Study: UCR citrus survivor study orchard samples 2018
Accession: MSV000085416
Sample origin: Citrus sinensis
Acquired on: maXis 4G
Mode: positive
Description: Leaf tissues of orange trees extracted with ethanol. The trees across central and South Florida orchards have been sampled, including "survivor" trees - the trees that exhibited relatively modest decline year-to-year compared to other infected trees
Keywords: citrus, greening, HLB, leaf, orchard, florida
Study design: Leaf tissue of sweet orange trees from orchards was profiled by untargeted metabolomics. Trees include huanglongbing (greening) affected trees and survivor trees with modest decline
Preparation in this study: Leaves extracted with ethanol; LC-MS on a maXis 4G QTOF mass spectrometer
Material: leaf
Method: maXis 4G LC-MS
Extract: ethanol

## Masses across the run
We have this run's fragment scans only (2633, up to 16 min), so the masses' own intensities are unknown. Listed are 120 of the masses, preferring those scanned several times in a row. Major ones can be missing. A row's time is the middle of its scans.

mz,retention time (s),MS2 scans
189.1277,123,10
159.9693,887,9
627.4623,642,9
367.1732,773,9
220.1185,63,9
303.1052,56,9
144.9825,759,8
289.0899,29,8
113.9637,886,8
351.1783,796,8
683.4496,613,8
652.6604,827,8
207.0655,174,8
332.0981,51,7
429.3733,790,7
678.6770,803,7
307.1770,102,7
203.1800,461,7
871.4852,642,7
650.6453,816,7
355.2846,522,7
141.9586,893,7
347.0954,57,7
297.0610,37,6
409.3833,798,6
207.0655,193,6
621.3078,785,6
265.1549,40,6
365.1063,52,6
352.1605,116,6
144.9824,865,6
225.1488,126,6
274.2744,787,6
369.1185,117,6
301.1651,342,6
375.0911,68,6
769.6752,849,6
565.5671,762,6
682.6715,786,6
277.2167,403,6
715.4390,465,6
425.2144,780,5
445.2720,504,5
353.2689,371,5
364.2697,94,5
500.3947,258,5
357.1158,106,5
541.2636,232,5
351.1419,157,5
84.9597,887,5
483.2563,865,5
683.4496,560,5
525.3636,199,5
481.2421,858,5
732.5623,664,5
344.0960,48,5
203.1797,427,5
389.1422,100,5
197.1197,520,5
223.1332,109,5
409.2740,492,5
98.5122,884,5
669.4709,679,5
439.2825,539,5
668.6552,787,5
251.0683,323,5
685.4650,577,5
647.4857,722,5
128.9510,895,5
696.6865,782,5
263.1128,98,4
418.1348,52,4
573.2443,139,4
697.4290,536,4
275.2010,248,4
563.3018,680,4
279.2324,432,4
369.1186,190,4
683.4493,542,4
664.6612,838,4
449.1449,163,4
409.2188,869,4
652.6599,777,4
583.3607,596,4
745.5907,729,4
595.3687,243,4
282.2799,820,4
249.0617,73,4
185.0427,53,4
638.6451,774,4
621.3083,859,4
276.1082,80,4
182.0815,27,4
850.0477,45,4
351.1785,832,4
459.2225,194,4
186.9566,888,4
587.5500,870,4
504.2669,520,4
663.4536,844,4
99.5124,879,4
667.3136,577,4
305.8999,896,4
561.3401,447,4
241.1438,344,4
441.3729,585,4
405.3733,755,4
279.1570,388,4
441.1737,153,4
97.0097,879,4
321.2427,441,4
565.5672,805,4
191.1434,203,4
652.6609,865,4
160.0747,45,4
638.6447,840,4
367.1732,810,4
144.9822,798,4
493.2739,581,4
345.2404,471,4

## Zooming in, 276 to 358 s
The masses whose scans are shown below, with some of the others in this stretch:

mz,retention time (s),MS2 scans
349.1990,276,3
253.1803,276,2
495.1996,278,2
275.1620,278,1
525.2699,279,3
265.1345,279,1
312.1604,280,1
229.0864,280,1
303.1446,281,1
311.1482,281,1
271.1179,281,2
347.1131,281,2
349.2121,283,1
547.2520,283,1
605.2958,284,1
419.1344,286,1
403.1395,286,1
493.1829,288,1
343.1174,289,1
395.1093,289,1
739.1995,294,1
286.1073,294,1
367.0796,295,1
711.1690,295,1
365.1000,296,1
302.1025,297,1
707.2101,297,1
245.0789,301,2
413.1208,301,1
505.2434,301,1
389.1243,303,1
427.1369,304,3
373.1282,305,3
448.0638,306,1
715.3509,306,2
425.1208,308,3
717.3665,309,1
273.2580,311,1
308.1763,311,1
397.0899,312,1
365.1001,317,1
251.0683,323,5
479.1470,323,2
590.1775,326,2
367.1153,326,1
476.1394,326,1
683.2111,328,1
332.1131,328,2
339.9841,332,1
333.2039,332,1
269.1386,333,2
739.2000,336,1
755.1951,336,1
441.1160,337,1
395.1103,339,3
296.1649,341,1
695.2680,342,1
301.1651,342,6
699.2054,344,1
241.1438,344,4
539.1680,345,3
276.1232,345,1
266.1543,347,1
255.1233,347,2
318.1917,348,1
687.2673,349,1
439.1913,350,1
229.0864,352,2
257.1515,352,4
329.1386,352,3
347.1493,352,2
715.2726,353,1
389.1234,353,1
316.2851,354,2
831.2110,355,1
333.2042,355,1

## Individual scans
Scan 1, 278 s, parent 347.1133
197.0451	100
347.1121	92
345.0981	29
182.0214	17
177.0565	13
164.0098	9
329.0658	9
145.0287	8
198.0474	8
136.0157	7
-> Ion C18H19O7+, likely [M+H]+ of C18H18O7; structure open. Confidence 0.96. Class: Flavonoids.
Assigned peaks:
  m/z 145.0287 C9H5O2+
  m/z 182.0214 C8H6O5+•
  m/z 197.0451 C9H9O5+
  m/z 347.1121 precursor
Candidates for C18H18O7 [M+H]+, with the chance of each:
  COc1cc(C2CC(=O)c3c(cc(OC)c(OC)c3O)O2)ccc1O (in silico) 13%
  3',5-Dihydroxy-4',6,7-trimethoxyflavanone, COc1ccc(C2CC(=O)c3c(cc(OC)c(OC)c3O)O2)cc1O 7%
  Agestricin D, COc1cc(C2CC(=O)c3c(cc(OC)c(O)c3OC)O2)ccc1O 5%
  something else 75%

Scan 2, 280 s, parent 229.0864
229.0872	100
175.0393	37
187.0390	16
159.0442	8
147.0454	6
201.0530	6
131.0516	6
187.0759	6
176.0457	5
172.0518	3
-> Ion C14H13O3+, likely [M+H]+ of C14H12O3; structure open. This scan alone may not settle the call. Confidence 0.91.
Assigned peaks:
  m/z 159.0442 C10H7O2+ (loss of C4H6O)
  m/z 175.0393 C10H7O3+ (loss of C4H6)
  m/z 187.0390 C11H7O3+ (loss of C3H6)
  m/z 187.0759 C12H11O2+ (loss of C2H2O)
  m/z 229.0872 precursor
Candidates for C14H12O3 [M+H]+, with the chance of each:
  Seselin, CC1(C)C=Cc2c(ccc3ccc(=O)oc23)O1 17%
  Xanthyletin, CC1(C)C=Cc2cc3ccc(=O)oc3cc2O1 10%
  something else 73%

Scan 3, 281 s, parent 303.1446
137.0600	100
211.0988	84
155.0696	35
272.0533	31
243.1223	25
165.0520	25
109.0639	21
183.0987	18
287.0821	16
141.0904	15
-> Losses from the precursor: C2H4O2 to 243.1223. By mass alone: 137.0600 C8H9O2+. No confident formula. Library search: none.

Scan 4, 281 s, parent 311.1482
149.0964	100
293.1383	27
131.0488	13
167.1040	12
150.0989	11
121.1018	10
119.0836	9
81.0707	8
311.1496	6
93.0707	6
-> Losses from the precursor: H2O to 293.1383, C6H10O5 to 149.0964. Candidate ion formulas, none certain: C16H23O6+, score 0.76. The first would be C16H22O6 as [M+H]+. If C16H23O6+: fragments: 293.1383 C16H21O5+, 149.0964 C10H13O+, 131.0488 C9H7O+, 121.1018 C9H13+, 93.0707 C7H9+, 81.0707 C6H9+. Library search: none.

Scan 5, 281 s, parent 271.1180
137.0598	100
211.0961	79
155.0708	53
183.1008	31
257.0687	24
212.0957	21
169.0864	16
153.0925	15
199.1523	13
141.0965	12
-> Composition C13H19O6+; not identified further. Confidence 0.98.
Assigned peaks:
  m/z 137.0598 C8H9O2+
  m/z 155.0708 C8H11O3+
  m/z 169.0864 C9H13O3+
  m/z 183.1008 C10H15O3+ (loss of C3H4O3)
  m/z 211.0961 C11H15O4+ (loss of C2H4O2)
Candidates for C13H18O6 [M+H]+, with the chance of each:
  C=C(CC1COC(=O)C1(C)C(=O)OCC)OC(C)=O 14%
  CCOC(=O)C1(C)C(=O)CC(=O)CC1COC(C)=O 4%
  something else 82%

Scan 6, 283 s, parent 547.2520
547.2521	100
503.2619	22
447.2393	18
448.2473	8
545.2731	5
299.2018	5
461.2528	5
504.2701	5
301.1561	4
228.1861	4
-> Tentative composition C27H40NaO10+. Confidence 0.83.
Assigned peaks:
  m/z 299.2018 C20H27O2+
  m/z 447.2393 C25H35O7+
  m/z 448.2473 C25H36O7+•
  m/z 503.2619 C26H40NaO8+ (loss of CO2)
  m/z 547.2521 precursor

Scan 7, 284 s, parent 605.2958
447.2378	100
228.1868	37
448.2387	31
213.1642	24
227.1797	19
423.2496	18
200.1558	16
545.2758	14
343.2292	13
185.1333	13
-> Losses from the precursor: C2H4O2 to 545.2758. No confident formula. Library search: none.

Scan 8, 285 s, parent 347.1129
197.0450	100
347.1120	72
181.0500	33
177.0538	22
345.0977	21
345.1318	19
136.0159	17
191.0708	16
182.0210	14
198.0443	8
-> Ion C18H19O7+, likely [M+H]+ of C18H18O7; structure open. Confidence 0.77.
Assigned peaks:
  m/z 136.0159 C7H4O3+•
  m/z 177.0538 C10H9O3+
  m/z 181.0500 C9H9O4+
  m/z 182.0210 C8H6O5+•
  m/z 191.0708 C11H11O3+
  m/z 197.0450 C9H9O5+
  m/z 347.1120 precursor
Candidates for C18H18O7 [M+H]+, with the chance of each:
  3',5-Dihydroxy-4',6,7-trimethoxyflavanone, COc1ccc(C2CC(=O)c3c(cc(OC)c(OC)c3O)O2)cc1O 5%
  Agestricin D, COc1cc(C2CC(=O)c3c(cc(OC)c(O)c3OC)O2)ccc1O 4%
  5,2'-Dihydroxy-6,7,6'-trimethoxyflavanone, COc1cc2c(c(O)c1OC)C(=O)CC(c1c(O)cccc1OC)O2 4%
  COc1ccc(C2CC(=O)c3c(cc(OC)c(O)c3OC)O2)cc1O 4%
  something else 83%

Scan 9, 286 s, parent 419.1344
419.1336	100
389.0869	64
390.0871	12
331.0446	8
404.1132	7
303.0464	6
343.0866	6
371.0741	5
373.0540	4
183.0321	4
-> Ion C21H23O9+, likely [M+H]+ of C21H22O9; structure open. Confidence 0.83. Class: Flavonoids.
Assigned peaks:
  m/z 331.0446 C16H11O8+ (loss of C5H12O)
  m/z 389.0869 C19H17O9+ (loss of C2H6)
  m/z 419.1336 precursor

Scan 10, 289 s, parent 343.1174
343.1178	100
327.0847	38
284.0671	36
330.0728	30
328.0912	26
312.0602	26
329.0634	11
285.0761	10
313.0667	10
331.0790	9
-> Ion C19H19O6+, likely [M+H]+ of C19H18O6; structure open.

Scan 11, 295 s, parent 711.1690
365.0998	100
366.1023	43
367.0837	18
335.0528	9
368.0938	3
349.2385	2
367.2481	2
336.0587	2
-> Tentative composition C36H32NaO14+. Confidence 0.83.
Assigned peaks:
  m/z 335.0528 C17H12NaO6+
  m/z 365.0998 C19H18NaO6+
Candidates for C18H16O7 [2M+Na]+, with the chance of each:
  Trypacidin, COC(=O)C1=CC(=O)C=C(OC)C12Oc1cc(C)cc(OC)c1C2=O 25%
  something else 75%

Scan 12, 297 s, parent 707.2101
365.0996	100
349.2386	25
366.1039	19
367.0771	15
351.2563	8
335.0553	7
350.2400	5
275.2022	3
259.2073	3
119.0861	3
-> Tentative composition C38H36NaO12+. Confidence 0.57.
Assigned peaks:
  m/z 335.0553 C19H11O6+
  m/z 365.0996 C19H18NaO6+

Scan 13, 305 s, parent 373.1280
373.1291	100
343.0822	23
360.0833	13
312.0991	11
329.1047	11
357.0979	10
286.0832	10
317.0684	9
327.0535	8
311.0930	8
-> Composition C20H21O7+; not identified further.

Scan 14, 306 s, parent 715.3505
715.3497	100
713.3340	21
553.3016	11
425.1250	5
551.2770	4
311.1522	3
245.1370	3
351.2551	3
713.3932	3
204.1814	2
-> Tentative composition C33H56NaO15+. This scan alone may not settle the call.

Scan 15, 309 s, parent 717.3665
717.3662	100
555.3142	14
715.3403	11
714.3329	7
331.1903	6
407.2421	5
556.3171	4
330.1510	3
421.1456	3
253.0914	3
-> Losses from the precursor: C6H10O5 to 555.3142. No confident formula. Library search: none.

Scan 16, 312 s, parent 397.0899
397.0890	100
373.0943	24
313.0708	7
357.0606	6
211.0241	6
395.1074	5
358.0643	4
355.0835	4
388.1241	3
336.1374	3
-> Ion C19H18NaO8+, likely [M+Na]+ of C19H18O8; structure open.

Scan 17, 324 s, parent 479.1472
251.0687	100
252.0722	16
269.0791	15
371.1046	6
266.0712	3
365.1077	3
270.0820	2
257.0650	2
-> Composition C28H24NaO6+; not identified further. Confidence 0.99. Class: Coumarins and derivatives.
Assigned peaks:
  m/z 251.0687 C14H12NaO3+
  m/z 269.0791 C14H14NaO4+
  m/z 371.1046 C25H16NaO2+

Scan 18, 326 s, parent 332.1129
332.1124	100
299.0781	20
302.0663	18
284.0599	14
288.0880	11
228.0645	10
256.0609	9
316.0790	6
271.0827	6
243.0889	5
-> Composition C17H18NO6+; not identified further. This scan alone may not settle the call.

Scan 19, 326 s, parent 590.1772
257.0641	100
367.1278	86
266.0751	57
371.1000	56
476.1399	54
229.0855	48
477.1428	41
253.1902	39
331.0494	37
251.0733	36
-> No confident formula. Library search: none.

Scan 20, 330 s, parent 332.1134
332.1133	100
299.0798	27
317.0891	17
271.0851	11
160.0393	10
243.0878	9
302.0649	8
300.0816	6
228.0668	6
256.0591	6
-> Ion C17H18NO6+, likely [M+H]+ of C17H17NO6; structure open. Confidence 0.96. Class: Quinolines and derivatives.
Assigned peaks:
  m/z 160.0393 C9H6NO2+
  m/z 271.0851 C15H13NO4+•
  m/z 299.0798 C16H13NO5+•
  m/z 317.0891 C16H15NO6+•
  m/z 332.1133 precursor

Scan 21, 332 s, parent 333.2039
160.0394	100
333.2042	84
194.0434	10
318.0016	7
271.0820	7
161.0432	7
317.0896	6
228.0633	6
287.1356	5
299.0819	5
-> No confident formula. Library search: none.

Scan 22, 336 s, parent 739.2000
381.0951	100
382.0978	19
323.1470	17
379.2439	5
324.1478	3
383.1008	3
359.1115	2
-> Tentative composition C38H36NaO14+. This scan alone may not settle the call. Confidence 0.79.
Assigned peaks:
  m/z 323.1470 C15H24NaO6+
  m/z 379.2439 C29H31+
  m/z 381.0951 C19H18NaO7+

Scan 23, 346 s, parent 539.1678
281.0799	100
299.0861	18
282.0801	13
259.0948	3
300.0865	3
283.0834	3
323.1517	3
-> Composition C30H28NaO8+; not identified further. This scan alone may not settle the call.

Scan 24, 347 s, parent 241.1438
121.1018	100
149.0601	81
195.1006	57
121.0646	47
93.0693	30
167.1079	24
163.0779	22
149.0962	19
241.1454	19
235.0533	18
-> Ion C13H21O4+, likely [M+H]+ of C13H20O4; structure open.

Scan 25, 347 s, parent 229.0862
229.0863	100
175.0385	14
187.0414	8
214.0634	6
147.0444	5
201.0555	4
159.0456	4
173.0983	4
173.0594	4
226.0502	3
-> Composition C14H13O3+; not identified further. This scan alone may not settle the call.

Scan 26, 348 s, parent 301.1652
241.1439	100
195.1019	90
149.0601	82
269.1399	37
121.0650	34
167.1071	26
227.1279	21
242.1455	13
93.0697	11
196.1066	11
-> Ion C15H25O6+, likely [M+H]+ of C15H24O6; structure open. Confidence 0.98.
Assigned peaks:
  m/z 93.0697 C7H9+
  m/z 121.0650 C8H9O+
  m/z 149.0601 C9H9O2+
  m/z 167.1071 C10H15O2+
  m/z 195.1019 C11H15O3+
  m/z 227.1279 C12H19O4+ (loss of C3H6O2)
  m/z 241.1439 C13H21O4+ (loss of C2H4O2)

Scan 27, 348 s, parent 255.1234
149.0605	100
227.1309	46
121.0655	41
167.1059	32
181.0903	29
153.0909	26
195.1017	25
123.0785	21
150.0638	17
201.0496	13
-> Tentative composition C13H19O5+. Confidence 0.66.
Assigned peaks:
  m/z 121.0655 C8H9O+
  m/z 149.0605 C9H9O2+
  m/z 153.0909 C9H13O2+
  m/z 167.1059 C10H15O2+ (loss of C3H4O3)
  m/z 195.1017 C11H15O3+ (loss of C2H4O2)
Candidates for C13H18O5 [M+H]+, with the chance of each:
  CCOC(=O)C12CCC=C1OC(C(=O)OC)C2C 6%
  (2-hydroxy-3-methoxypropyl) 3-hydroxy-4,5-dimethylbenzoate, COCC(O)COC(=O)c1cc(C)c(C)c(O)c1 3%
  CCc1oc(CCC(=O)OC)c(C(=O)OC)c1C 3%
  something else 88%

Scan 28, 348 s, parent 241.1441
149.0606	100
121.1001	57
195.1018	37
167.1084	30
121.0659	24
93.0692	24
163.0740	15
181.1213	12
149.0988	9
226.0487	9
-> Tentative composition C13H21O4+. This scan alone may not settle the call.

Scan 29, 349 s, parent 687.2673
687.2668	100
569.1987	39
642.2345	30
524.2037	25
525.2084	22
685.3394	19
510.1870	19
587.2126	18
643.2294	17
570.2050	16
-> Candidate ion formulas, none certain: C36H39N4O10+, score 0.17. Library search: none.

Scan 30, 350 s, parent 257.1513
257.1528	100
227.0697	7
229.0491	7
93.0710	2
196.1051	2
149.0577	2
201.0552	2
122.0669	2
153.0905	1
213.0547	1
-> Composition C15H22NaO2+; not identified further. This ion alone may not settle the call.

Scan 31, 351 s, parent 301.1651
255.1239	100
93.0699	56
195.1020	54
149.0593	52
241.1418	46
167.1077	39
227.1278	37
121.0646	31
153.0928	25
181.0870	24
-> Ion C15H25O6+, likely [M+H]+ of C15H24O6; structure open. Confidence 0.96.
Assigned peaks:
  m/z 93.0699 C7H9+
  m/z 121.0646 C8H9O+
  m/z 149.0593 C9H9O2+
  m/z 167.1077 C10H15O2+
  m/z 181.0870 C10H13O3+
  m/z 195.1020 C11H15O3+
  m/z 227.1278 C12H19O4+ (loss of C3H6O2)
  m/z 255.1239 C13H19O5+ (loss of C2H6O)

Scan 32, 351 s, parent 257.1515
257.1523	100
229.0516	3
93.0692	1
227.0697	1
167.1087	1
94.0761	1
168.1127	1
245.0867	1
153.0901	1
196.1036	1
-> Composition C15H22NaO2+; not identified further. This ion alone may not settle the call.

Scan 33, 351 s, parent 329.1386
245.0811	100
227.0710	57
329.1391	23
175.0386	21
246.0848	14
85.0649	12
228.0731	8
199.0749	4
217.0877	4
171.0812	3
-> Composition C19H21O5+; not identified further. Confidence 1.00. Class: Coumarins and derivatives.
Assigned peaks:
  m/z 85.0649 C5H9O+
  m/z 175.0386 C10H7O3+
  m/z 199.0749 C13H11O2+
  m/z 227.0710 C14H11O3+
  m/z 245.0811 C14H13O4+ (loss of C5H8O)
  m/z 329.1391 precursor

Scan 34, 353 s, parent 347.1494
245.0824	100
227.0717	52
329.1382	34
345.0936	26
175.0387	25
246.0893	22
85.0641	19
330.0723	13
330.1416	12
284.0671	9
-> Composition C19H23O6+; not identified further. This scan alone may not settle the call.

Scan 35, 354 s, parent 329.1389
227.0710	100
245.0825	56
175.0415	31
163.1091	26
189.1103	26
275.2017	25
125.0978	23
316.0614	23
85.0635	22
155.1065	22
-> Tentative composition C19H21O5+. Much of the strong signal is not assigned to this ion.

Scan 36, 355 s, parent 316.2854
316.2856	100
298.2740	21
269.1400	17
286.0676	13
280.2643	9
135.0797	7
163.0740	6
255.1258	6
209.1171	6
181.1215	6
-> Tentative composition C18H38NO3+.

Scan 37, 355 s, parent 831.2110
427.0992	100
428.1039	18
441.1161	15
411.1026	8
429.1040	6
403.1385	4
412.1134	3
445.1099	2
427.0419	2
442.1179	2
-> Tentative composition C40H40NaO18+. Confidence 0.87.
Assigned peaks:
  m/z 411.1026 C29H15O3+
  m/z 427.0992 C20H20NaO9+
  m/z 441.1161 C21H22NaO9+

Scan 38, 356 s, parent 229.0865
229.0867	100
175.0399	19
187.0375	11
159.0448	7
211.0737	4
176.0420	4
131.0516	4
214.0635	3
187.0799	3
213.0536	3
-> Composition C14H13O3+; not identified further.

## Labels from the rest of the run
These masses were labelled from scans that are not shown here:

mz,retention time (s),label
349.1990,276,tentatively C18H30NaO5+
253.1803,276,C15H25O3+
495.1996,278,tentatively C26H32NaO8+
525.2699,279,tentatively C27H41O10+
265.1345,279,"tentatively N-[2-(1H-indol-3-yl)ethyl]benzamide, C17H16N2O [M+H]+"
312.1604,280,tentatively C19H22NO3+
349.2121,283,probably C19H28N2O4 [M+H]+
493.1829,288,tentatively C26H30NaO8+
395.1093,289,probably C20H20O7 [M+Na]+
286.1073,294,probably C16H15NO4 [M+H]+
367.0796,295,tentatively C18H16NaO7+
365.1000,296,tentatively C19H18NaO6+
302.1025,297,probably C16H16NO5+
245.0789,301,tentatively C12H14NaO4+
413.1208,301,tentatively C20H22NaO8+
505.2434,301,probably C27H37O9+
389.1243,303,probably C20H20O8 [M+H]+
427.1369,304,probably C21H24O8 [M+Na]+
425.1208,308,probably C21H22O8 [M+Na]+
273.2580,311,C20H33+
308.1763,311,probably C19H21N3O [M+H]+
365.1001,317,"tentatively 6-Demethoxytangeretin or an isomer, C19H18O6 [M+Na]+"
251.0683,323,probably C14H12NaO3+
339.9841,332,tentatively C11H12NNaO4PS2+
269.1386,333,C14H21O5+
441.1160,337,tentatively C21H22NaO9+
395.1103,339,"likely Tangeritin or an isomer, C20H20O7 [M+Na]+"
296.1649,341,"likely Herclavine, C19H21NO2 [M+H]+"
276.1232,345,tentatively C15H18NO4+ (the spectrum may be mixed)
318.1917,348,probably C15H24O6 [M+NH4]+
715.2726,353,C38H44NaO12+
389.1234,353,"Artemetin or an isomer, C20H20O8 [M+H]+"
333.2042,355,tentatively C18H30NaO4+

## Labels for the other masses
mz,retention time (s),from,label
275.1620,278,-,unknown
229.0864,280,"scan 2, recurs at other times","probably C14H12O3 [M+H]+ (perhaps background, or a peak's tail)"
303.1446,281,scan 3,unknown
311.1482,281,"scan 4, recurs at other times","unknown (perhaps background, or a peak's tail)"
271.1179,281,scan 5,C13H19O6+
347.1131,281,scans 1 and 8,probably C18H18O7 [M+H]+
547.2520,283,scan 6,tentatively C27H40NaO10+
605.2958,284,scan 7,unknown
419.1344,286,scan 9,probably C21H22O9 [M+H]+
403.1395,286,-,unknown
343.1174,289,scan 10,probably C19H18O6 [M+H]+
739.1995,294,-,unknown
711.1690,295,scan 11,tentatively C36H32NaO14+
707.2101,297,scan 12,tentatively C38H36NaO12+
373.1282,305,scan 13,probably C20H21O7+
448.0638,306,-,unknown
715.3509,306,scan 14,tentatively C33H56NaO15+
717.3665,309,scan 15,unknown
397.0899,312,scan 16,probably C19H18O8 [M+Na]+
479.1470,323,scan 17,C28H24NaO6+
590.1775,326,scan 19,unknown
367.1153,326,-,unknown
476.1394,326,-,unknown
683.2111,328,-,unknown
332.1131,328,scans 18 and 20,probably C17H17NO6 [M+H]+
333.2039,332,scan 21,unknown
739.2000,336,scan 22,tentatively C38H36NaO14+
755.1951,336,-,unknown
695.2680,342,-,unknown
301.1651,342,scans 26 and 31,probably C15H24O6 [M+H]+
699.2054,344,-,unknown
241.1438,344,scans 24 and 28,probably C13H20O4 [M+H]+
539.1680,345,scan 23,probably C30H28NaO8+
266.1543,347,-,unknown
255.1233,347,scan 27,tentatively C13H19O5+
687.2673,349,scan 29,unknown
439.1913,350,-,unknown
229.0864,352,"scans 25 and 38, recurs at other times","probably C14H13O3+ (perhaps background, or a peak's tail)"
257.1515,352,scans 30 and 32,probably C15H22NaO2+
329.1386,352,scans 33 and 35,C19H21O5+
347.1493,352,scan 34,probably C19H23O6+
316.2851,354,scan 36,tentatively C18H38NO3+
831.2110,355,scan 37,tentatively C40H40NaO18+